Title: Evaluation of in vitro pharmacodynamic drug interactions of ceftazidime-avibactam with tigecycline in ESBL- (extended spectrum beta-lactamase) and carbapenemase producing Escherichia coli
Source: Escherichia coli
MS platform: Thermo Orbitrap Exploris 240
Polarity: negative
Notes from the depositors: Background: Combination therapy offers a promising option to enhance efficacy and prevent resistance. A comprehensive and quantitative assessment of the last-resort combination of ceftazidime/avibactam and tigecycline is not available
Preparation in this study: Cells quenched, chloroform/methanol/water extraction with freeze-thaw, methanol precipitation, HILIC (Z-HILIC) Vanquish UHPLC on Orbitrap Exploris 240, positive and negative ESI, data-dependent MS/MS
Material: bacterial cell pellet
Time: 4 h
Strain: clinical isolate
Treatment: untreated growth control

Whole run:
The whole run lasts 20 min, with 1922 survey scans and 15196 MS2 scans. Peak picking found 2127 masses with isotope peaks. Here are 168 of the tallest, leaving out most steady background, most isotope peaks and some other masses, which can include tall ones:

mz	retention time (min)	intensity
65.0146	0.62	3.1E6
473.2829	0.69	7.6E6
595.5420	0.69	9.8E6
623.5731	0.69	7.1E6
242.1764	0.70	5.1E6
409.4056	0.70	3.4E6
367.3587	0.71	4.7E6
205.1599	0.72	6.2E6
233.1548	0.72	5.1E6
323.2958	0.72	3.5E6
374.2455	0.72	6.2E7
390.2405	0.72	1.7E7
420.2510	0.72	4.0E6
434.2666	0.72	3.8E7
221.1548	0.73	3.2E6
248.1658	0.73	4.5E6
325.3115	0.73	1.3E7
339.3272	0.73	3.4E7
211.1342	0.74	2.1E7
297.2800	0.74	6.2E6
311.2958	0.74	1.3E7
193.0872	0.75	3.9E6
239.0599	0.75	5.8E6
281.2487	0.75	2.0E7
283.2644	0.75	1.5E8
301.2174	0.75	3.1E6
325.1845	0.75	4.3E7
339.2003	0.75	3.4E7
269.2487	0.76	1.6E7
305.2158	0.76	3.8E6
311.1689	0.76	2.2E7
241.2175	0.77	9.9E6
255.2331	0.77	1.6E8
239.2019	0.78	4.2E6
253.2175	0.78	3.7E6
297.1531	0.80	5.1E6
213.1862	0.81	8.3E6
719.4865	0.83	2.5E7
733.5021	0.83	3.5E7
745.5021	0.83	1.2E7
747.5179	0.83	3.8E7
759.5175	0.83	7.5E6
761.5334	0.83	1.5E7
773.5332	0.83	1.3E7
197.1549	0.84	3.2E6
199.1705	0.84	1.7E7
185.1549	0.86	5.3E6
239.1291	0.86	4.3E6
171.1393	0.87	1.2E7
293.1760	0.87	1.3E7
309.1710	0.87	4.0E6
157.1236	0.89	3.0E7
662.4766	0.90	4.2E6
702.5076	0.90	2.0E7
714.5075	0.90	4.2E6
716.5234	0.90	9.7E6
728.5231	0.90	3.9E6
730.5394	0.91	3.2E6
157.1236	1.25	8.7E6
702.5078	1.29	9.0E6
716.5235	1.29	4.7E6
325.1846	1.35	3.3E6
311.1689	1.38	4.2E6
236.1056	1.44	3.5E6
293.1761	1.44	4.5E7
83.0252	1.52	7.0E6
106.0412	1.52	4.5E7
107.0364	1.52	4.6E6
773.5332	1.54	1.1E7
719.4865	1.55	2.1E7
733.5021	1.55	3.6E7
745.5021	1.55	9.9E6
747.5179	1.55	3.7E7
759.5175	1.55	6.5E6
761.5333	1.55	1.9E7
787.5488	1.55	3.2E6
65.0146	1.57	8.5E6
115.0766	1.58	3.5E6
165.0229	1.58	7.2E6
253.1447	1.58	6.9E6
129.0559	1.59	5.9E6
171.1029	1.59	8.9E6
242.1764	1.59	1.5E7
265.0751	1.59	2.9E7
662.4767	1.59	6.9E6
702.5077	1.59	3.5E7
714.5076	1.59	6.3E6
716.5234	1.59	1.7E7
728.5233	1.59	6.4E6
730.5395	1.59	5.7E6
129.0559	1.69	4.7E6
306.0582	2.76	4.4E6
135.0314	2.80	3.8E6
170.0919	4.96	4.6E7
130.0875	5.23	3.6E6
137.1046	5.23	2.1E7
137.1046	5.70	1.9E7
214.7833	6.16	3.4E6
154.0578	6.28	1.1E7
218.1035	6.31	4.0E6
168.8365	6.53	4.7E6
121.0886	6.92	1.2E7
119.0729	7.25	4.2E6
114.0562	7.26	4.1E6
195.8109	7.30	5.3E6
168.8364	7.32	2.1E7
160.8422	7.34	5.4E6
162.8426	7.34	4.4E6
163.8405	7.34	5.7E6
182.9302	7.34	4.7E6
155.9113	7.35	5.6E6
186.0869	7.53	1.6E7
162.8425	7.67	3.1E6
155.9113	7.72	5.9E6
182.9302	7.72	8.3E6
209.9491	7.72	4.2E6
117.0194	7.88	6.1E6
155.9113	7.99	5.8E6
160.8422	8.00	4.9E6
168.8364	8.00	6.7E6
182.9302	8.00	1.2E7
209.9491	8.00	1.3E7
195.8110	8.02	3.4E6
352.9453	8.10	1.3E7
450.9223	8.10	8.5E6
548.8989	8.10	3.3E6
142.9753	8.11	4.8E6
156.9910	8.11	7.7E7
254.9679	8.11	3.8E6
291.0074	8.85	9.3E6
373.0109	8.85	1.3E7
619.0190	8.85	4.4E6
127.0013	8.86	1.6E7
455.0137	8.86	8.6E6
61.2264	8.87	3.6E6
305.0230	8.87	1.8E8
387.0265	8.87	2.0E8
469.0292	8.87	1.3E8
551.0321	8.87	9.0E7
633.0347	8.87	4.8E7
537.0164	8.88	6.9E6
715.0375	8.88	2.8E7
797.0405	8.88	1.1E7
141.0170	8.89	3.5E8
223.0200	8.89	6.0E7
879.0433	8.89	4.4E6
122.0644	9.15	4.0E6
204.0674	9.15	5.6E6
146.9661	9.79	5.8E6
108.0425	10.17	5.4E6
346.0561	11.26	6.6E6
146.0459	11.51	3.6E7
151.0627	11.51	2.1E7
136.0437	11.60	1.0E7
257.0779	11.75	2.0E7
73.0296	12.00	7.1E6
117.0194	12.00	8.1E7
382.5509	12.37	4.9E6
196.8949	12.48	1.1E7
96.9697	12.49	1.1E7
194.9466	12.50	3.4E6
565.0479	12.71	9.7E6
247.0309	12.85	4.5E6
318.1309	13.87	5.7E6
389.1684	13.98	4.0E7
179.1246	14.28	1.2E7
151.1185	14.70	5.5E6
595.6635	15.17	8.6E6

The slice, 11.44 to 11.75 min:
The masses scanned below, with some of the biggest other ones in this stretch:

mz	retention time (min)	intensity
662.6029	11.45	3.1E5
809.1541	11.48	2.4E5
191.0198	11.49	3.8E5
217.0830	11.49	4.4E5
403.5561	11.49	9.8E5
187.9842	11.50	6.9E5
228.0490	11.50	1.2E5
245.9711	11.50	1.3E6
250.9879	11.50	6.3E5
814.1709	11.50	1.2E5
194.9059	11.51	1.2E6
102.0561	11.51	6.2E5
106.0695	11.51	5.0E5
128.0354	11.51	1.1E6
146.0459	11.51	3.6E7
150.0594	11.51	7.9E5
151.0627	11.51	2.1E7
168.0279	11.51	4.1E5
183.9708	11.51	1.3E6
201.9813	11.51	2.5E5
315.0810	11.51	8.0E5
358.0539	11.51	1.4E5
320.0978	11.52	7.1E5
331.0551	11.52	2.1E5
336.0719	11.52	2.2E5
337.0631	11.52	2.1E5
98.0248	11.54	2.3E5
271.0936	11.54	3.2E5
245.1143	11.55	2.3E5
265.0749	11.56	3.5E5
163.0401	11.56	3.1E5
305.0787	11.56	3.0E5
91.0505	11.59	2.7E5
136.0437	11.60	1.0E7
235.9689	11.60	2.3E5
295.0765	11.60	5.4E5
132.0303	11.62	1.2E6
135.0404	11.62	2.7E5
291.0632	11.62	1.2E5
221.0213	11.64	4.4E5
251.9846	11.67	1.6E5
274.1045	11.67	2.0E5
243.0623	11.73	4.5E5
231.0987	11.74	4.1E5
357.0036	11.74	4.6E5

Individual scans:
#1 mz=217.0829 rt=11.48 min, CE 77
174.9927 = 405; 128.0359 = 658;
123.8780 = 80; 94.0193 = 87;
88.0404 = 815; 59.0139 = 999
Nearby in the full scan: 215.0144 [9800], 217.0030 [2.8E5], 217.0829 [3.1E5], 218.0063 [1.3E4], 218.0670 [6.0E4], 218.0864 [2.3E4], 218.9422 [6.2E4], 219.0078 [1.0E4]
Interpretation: Ion formula C8H13N2O5-; adduct and structure open. Likely class: Carboxylic acids and derivatives.
Assigned peaks:
59.0139 C2H3O2-
88.0404 C3H6NO2-
128.0359 C5H6NO3- (C3H7NO2 lost)

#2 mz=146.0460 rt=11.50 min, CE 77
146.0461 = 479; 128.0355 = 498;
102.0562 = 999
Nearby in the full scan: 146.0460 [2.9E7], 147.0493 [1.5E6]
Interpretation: Best structure, with high confidence: glutamic acid, NC(CCC(=O)O)C(=O)O (C5H9NO4, [M-H]-). Likely class: Carboxylic acids and derivatives.
Chance of each structure for C5H9NO4 [M-H]-:
glutamic acid, NC(CCC(=O)O)C(=O)O 0.96
other 0.04
Assigned peaks:
102.0562 C4H8NO2- (CO2 lost)
128.0355 C5H6NO3- (H2O lost)
146.0461 precursor

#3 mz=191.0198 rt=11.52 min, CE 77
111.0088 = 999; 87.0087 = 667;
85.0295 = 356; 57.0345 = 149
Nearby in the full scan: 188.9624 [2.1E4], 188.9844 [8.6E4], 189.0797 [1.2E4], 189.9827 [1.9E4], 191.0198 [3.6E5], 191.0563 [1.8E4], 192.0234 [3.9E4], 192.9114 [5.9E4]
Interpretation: [M-H]- of C6H8O7; probably Citric acid, O=C(O)CC(O)(CC(=O)O)C(=O)O or a near isomer. Likely class: Carboxylic acids and derivatives.
Chance of each structure for C6H8O7 [M-H]-:
Citric acid, O=C(O)CC(O)(CC(=O)O)C(=O)O 0.47
other 0.53
Assigned peaks:
57.0345 C3H5O-
85.0295 C4H5O2-
87.0087 C3H3O3-
111.0088 C5H3O3- (CH4O4 lost)

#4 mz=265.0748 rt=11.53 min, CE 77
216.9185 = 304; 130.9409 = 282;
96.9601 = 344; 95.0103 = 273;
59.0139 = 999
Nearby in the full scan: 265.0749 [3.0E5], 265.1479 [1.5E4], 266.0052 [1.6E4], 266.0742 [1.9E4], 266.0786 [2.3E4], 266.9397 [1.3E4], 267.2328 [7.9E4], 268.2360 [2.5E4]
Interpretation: Ion formula probably C10H17O6S-. A better scan would help confirm this.
Assigned peaks:
59.0139 C2H3O2-
96.9601 HO4S-

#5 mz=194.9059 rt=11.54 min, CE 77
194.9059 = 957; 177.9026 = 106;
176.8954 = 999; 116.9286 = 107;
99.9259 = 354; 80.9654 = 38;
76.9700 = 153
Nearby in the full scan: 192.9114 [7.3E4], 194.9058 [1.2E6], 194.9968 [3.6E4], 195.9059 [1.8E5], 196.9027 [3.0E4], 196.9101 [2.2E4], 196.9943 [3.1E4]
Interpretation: Reads as inorganic or metal-containing ion.

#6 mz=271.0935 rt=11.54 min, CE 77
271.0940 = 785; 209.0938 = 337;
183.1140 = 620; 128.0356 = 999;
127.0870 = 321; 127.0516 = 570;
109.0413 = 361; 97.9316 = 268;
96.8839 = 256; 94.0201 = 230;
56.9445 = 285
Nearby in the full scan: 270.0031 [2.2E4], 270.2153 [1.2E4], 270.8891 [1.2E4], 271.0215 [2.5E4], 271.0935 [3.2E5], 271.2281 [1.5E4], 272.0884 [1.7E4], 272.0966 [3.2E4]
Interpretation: Ion formula probably C11H15N2O6-. Likely class: Carboxylic acids and derivatives.
Chance of each structure for C11H16N2O6 [M-H]-:
COC(=O)CCC(NC(=O)C1CCC(=O)N1)C(=O)O 0.22
O=C(O)CCC(NC(=O)CNC(=O)C1CC1)C(=O)O 0.09
other 0.69
Assigned peaks:
109.0413 C5H5N2O-
127.0516 C5H7N2O2-
127.0870 C6H11N2O-
128.0356 C5H6NO3-
183.1140 C9H15N2O2- (C2O4 lost)
209.0938 C10H13N2O3- (CH2O3 lost)
271.0940 precursor

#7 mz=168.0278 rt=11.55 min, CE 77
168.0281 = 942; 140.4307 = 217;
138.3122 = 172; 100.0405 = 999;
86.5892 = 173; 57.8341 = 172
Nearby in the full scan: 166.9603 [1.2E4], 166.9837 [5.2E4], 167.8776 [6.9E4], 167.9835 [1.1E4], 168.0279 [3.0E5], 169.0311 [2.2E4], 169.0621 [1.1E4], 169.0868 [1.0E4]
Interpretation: Appears at about the same time as scan 2, and together they fit one molecule, C5H9NO4, as [M-H]- there and [M+Na-2H]- here. Without that clue: Probably not a sample metabolite as such: salt cluster ion, C5H7NO4Na-. A better scan would help confirm this.

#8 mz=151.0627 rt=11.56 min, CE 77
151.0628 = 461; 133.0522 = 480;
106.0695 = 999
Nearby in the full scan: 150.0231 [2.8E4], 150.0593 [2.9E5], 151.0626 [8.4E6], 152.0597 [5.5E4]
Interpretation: Ion formula probably C6H7N4O-. A better scan would help confirm this. Some main peaks are unassigned, so the spectrum may be mixed.

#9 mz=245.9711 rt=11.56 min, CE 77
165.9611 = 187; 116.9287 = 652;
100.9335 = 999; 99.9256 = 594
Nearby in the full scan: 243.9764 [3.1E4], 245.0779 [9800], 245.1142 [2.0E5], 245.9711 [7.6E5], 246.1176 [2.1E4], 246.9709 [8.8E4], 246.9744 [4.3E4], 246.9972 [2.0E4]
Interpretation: Reads as inorganic or metal-containing ion.

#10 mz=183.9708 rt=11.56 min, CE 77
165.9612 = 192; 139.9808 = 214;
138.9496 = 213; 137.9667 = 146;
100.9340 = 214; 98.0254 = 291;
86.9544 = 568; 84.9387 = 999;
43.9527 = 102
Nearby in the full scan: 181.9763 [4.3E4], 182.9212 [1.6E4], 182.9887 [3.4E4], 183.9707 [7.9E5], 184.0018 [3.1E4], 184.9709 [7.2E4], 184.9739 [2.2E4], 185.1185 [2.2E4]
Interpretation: Reads as inorganic or metal-containing ion.

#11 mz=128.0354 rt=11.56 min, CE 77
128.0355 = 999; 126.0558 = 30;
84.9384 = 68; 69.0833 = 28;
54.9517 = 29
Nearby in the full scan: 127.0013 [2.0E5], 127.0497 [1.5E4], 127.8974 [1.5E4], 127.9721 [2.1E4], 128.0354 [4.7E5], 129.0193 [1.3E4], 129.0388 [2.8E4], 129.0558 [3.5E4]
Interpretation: Elutes with scan 2, which has this ion among its fragments, so it may be a piece broken off in the ion source. From this scan alone: Ion formula C5H6NO3-; adduct and structure open. May be an in-source fragment.

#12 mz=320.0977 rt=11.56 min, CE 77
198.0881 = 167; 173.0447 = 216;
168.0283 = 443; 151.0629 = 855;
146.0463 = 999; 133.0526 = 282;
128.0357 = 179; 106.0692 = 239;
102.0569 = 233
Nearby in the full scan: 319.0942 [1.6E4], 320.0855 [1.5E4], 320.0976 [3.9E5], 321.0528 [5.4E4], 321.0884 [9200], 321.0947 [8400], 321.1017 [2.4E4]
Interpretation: Probably not a sample metabolite as such: magnesium adduct ion, MgC12H16N4O5-.

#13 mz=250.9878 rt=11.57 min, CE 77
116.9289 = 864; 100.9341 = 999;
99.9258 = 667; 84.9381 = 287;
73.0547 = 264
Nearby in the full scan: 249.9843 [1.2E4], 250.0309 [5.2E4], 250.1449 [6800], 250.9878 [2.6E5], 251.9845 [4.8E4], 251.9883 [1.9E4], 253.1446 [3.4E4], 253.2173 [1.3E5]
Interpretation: Reads as inorganic or metal-containing ion.

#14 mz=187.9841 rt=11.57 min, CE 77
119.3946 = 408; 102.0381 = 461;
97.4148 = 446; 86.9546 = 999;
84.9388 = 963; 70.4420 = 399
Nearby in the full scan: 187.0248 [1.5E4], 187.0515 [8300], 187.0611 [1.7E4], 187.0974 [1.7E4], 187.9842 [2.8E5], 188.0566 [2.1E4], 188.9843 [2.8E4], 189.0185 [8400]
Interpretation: Reads as inorganic or metal-containing ion.

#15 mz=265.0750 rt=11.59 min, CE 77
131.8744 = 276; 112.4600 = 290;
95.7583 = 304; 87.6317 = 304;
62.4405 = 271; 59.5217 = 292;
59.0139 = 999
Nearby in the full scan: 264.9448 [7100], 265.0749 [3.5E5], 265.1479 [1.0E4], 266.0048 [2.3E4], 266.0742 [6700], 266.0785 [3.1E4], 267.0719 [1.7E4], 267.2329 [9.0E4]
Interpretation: Ion formula probably C10H17O6S-. A better scan would help confirm this. Some main peaks are unassigned, so the spectrum may be mixed.

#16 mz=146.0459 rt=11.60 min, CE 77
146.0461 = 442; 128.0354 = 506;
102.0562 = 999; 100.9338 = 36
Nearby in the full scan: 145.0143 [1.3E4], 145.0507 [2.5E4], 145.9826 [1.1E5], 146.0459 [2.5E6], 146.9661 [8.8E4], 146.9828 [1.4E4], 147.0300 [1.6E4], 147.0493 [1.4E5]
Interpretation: Ion formula C5H8NO4-; adduct and structure open. Likely class: Carboxylic acids and derivatives.
Assigned peaks:
102.0562 C4H8NO2- (CO2 lost)
128.0354 C5H6NO3- (H2O lost)
146.0461 precursor

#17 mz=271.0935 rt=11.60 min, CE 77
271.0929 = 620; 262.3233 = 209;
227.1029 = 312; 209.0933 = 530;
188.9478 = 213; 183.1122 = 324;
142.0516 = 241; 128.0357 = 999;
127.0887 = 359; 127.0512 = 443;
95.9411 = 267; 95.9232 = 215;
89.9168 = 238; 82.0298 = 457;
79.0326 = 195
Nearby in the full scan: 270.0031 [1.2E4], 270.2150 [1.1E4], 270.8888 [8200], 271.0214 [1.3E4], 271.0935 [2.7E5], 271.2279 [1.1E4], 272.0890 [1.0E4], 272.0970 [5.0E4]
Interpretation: Ion C11H15N2O6-, likely [M-H]- of C11H16N2O6; structure open. Likely class: Carboxylic acids and derivatives.
Chance of each structure for C11H16N2O6 [M-H]-:
2-[[(2R)-5-oxopyrrolidine-2-carbonyl]amino]hexanedioic acid, O=C(O)CCCC(NC(=O)C1CCC(=O)N1)C(=O)O (in silico) 0.13
other 0.87
Assigned peaks:
82.0298 C4H4NO-
127.0512 C5H7N2O2-
127.0887 C6H11N2O-
128.0357 C5H6NO3-
142.0516 C6H8NO3-
209.0933 C10H13N2O3- (CH2O3 lost)
271.0929 precursor

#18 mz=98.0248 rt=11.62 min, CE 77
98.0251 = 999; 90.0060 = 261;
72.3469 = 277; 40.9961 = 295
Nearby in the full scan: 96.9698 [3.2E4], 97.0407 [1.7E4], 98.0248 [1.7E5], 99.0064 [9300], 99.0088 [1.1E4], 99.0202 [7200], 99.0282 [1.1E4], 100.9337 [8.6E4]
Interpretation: Ion formula C4H4NO2-; adduct and structure open. A better scan would help confirm this.

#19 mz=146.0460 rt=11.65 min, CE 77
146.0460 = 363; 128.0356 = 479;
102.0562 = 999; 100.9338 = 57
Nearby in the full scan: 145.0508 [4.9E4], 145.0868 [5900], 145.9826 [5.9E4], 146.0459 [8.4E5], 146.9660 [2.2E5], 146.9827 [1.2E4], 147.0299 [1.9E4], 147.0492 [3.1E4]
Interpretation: Best structure, with high confidence: glutamic acid, NC(CCC(=O)O)C(=O)O (C5H9NO4, [M-H]-). Likely class: Carboxylic acids and derivatives.
Chance of each structure for C5H9NO4 [M-H]-:
glutamic acid, NC(CCC(=O)O)C(=O)O 0.94
other 0.06
Assigned peaks:
102.0562 C4H8NO2- (CO2 lost)
128.0356 C5H6NO3- (H2O lost)
146.0460 precursor

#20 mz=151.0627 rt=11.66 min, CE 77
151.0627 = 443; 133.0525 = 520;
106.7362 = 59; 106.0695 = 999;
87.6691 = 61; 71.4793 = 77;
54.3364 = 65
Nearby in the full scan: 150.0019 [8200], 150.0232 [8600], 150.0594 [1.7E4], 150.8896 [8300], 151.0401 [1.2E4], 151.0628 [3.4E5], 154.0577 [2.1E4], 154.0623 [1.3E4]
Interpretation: Ion formula probably C6H7N4O-. A better scan would help confirm this. Some main peaks are unassigned, so the spectrum may be mixed.

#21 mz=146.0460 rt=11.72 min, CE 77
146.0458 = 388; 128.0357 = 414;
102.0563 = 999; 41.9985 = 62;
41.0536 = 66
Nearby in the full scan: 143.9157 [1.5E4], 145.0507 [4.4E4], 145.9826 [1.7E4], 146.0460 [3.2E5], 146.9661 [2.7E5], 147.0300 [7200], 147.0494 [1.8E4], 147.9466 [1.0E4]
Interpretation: Best structure, with high confidence: glutamic acid, NC(CCC(=O)O)C(=O)O (C5H9NO4, [M-H]-). Likely class: Carboxylic acids and derivatives.
Chance of each structure for C5H9NO4 [M-H]-:
glutamic acid, NC(CCC(=O)O)C(=O)O 0.96
other 0.04
Assigned peaks:
41.9985 CNO-
102.0563 C4H8NO2- (CO2 lost)
128.0357 C5H6NO3- (H2O lost)
146.0458 precursor

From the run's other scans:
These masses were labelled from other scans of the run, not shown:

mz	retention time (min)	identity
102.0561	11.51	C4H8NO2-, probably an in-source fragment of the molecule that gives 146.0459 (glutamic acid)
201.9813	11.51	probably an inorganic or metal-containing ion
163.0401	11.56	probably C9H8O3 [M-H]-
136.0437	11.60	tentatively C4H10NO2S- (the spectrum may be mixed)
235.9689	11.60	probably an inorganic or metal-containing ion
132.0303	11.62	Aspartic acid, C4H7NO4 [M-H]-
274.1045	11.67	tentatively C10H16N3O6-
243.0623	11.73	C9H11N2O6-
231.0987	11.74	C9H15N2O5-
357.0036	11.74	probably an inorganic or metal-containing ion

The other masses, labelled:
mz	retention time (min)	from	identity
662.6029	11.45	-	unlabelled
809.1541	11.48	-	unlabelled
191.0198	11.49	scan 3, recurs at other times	likely Citric acid or an isomer, C6H8O7 [M-H]- (perhaps background, or a peak's tail)
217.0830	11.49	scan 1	C8H13N2O5-
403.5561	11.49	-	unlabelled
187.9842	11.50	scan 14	probably an inorganic or metal-containing ion
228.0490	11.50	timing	probably [M-H+CH3COONa]- of the molecule that gives 146.0459 (glutamic acid)
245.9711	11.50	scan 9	probably an inorganic or metal-containing ion
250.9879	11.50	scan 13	probably an inorganic or metal-containing ion
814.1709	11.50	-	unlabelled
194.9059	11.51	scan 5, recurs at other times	probably an inorganic or metal-containing ion (perhaps background, or a peak's tail)
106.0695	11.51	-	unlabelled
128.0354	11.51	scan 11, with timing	C5H6NO3-, probably an in-source fragment of the molecule that gives 146.0459 (glutamic acid)
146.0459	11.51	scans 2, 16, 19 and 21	glutamic acid, C5H9NO4 [M-H]-
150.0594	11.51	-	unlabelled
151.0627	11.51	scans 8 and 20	tentatively C6H7N4O- (the spectrum may be mixed)
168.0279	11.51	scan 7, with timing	probably [M+Na-2H]- of the molecule that gives 146.0459 (glutamic acid)
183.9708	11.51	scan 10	probably an inorganic or metal-containing ion
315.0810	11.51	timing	probably [2M+Na-2H]- of the molecule that gives 146.0459 (glutamic acid)
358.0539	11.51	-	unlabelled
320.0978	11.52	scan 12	probably a magnesium adduct ion
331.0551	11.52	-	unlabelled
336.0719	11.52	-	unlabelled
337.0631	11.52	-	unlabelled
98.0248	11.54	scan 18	probably C4H4NO2-
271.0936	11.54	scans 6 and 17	probably C11H16N2O6 [M-H]-
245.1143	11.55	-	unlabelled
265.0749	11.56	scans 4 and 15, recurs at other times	tentatively C10H17O6S- (perhaps background, or a peak's tail)
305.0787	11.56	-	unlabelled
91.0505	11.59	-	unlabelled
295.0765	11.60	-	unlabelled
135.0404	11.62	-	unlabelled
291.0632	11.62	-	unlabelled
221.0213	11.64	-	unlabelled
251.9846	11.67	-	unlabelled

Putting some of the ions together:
- At 11.51 min, 6 masses probably come from one molecule, glutamic acid (C5H9NO4): 146.0459 [M-H]-, 168.0279 [M+Na-2H]-, 228.0490 [M-H+CH3COONa]-, 315.0810 [2M+Na-2H]-, 102.0561 fragment and 128.0354 fragment.